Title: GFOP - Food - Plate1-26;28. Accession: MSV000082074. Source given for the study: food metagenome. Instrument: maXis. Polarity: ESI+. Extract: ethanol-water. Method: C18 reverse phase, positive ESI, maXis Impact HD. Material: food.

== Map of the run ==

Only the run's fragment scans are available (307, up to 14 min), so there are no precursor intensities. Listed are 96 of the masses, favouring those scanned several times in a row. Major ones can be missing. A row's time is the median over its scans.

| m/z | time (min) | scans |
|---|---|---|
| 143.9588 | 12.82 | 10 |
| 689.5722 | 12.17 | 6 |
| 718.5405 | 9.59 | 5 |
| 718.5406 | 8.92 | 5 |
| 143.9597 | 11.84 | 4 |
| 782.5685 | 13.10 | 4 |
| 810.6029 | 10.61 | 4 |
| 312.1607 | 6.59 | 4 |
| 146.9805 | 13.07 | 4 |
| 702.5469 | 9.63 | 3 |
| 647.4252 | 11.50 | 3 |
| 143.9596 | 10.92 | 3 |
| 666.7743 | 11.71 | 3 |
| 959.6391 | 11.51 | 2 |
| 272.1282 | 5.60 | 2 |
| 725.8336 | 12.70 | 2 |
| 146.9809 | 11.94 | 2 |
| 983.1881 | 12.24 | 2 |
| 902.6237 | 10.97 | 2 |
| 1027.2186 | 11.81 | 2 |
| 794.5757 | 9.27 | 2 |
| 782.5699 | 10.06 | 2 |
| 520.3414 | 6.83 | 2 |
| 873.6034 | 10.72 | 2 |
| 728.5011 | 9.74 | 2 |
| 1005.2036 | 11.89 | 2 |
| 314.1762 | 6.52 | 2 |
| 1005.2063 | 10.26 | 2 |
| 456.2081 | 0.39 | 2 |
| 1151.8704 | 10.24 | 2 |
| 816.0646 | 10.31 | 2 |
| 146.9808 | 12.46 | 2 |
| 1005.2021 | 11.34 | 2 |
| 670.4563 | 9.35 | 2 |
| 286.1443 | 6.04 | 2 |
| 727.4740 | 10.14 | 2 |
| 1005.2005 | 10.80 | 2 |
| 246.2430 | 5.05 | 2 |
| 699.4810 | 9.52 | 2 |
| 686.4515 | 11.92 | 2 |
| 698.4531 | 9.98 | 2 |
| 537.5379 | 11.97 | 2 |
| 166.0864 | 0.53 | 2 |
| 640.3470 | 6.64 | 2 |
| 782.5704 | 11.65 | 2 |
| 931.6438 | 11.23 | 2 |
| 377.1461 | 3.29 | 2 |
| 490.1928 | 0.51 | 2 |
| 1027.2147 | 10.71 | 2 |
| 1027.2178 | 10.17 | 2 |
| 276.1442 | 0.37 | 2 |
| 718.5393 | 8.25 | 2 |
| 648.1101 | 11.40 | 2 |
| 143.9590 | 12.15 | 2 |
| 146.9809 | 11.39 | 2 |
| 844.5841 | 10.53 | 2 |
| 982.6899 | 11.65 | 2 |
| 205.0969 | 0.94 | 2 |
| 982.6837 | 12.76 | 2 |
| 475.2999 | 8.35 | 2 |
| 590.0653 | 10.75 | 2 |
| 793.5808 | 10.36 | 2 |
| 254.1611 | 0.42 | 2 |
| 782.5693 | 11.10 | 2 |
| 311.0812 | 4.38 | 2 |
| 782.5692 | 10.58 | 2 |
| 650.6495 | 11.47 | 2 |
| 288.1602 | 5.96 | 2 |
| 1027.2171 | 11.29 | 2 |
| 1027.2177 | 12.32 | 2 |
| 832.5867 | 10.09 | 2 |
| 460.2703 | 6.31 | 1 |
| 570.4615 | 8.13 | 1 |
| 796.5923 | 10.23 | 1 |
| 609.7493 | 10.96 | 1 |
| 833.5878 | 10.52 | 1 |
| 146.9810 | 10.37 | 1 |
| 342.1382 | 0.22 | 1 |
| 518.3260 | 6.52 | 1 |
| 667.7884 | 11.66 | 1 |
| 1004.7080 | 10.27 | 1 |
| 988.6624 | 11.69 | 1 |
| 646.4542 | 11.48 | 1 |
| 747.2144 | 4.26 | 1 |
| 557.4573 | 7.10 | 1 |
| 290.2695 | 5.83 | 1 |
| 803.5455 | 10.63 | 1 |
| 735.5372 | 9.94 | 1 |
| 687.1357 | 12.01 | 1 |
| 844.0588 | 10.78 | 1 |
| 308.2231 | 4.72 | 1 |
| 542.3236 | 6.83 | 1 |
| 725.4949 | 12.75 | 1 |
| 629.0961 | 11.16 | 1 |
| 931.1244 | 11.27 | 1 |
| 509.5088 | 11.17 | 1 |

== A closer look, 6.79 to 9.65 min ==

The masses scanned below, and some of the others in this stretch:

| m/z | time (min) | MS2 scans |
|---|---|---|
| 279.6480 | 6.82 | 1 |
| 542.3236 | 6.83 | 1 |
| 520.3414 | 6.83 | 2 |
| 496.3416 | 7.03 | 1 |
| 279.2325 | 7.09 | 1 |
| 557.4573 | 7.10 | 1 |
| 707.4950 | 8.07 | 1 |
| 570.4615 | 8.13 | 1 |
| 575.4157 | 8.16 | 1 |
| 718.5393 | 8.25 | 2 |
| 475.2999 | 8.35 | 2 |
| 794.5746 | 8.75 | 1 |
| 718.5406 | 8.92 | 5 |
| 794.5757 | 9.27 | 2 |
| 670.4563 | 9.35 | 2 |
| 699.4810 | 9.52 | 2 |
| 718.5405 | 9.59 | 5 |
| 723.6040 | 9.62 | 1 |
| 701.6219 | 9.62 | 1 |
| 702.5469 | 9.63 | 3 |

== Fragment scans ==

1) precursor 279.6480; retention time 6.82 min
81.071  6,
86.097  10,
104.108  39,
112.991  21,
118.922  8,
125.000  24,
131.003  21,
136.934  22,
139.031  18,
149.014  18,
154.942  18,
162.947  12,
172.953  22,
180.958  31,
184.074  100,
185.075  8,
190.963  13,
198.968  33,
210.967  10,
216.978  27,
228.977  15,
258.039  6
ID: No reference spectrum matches. Formula: undetermined.

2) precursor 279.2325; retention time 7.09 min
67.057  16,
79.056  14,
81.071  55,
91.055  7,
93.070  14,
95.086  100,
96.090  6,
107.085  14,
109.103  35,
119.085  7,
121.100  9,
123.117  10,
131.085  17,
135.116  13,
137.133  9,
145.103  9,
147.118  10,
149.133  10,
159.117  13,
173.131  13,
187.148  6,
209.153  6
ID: The ion is C18H31O2+. A better scan would help confirm this.

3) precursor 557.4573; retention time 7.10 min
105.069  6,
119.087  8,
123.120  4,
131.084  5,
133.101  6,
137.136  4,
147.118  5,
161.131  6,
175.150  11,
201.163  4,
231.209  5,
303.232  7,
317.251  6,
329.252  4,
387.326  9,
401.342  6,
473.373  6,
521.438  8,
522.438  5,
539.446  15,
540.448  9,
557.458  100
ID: The ion is C36H61O4+.

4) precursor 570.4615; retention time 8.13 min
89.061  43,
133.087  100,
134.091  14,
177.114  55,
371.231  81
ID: Best ion formula, uncertain: C29H64NO9+. A better scan would help confirm this.
Peak formulas, by exact mass: 89.061 C4H9O2+; 133.087 C6H13O3+; 177.114 C11H15NO+•

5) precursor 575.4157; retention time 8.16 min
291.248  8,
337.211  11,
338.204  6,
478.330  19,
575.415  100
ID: Best ion formula, uncertain: C29H60NaO9+. Another ion of the same compound would help confirm this.

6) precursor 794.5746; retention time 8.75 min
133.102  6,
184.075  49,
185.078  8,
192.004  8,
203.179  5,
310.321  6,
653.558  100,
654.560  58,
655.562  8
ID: The ion is C45H81NO8P+. Likely class: Glycerophospholipids.
Peak formulas, by exact mass: 133.102 C10H13+; 184.075 C5H15NO4P+; 203.179 C15H23+; 654.560 C39H77NO4P+

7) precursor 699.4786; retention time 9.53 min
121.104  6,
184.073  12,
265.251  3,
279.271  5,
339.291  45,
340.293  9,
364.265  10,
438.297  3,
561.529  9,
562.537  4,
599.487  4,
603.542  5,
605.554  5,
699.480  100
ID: Best ion formula, uncertain: C40H68NaO8+. A better scan would help confirm this.
Peak formulas, by exact mass: 265.251 C16H34NaO+; 279.271 C19H35O+; 339.291 C21H39O3+; 699.480 precursor

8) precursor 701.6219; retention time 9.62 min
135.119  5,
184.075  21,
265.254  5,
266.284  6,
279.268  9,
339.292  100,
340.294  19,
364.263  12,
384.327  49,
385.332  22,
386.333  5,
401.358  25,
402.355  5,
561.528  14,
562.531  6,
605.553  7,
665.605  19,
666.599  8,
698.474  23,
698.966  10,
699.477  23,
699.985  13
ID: Ion C44H81N2O4+, likely [M+H]+ of C44H80N2O4; structure open. A better scan would help confirm this.
Peak formulas, by exact mass: 265.254 C18H33O+; 266.284 C18H36N+; 279.268 C19H35O+; 364.263 C25H34NO+; 384.327 C26H42NO+; 561.528 C37H69O3+; 605.553 C39H73O4+ loss of C5H8N2
Ranked candidates for C44H80N2O4 [M+H]+: 10% CCCCCCC(O)CCCCCCCCCCC(=O)NCc1cccc(CNC(=O)CCCCCCCCCCC(O)CCCCCC)c1; 5% CCCCCCC(O)CCCCCCCCCCC(=O)NCc1ccc(CNC(=O)CCCCCCCCCCC(O)CCCCCC)cc1; 85% none of these

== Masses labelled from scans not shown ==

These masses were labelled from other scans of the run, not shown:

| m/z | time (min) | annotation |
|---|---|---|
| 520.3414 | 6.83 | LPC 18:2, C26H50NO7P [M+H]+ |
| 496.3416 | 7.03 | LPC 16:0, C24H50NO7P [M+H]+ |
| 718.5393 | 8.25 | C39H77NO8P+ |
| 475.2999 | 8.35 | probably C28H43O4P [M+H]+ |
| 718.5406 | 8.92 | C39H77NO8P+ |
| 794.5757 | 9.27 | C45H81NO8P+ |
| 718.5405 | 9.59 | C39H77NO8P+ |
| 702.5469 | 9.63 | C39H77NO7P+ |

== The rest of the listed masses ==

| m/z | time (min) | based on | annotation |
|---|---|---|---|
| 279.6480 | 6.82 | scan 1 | unlabelled |
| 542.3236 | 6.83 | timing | probably [M+Na]+ of the molecule that gives 520.3414 (LPC 18:2) |
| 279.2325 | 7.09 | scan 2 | probably C18H31O2+ |
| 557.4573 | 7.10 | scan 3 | probably C36H61O4+ |
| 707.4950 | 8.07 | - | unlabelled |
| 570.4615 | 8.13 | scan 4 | tentatively C29H64NO9+ |
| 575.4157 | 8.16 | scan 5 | tentatively C29H60NaO9+ |
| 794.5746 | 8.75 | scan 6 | C45H81NO8P+ |
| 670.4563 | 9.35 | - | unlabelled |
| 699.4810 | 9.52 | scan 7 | tentatively C40H68NaO8+ |
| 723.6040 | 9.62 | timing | probably [M+Na]+ of the molecule that gives 701.6219 (C44H80N2O4) |
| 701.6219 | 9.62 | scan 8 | probably C44H80N2O4 [M+H]+ |

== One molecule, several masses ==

- At 6.83 min, 2 masses probably come from one molecule, LPC 18:2 (C26H50NO7P): 520.3414 [M+H]+ and 542.3236 [M+Na]+.
- At 9.62 min, 2 masses probably come from one molecule, C44H80N2O4: 701.6219 [M+H]+ and 723.6040 [M+Na]+.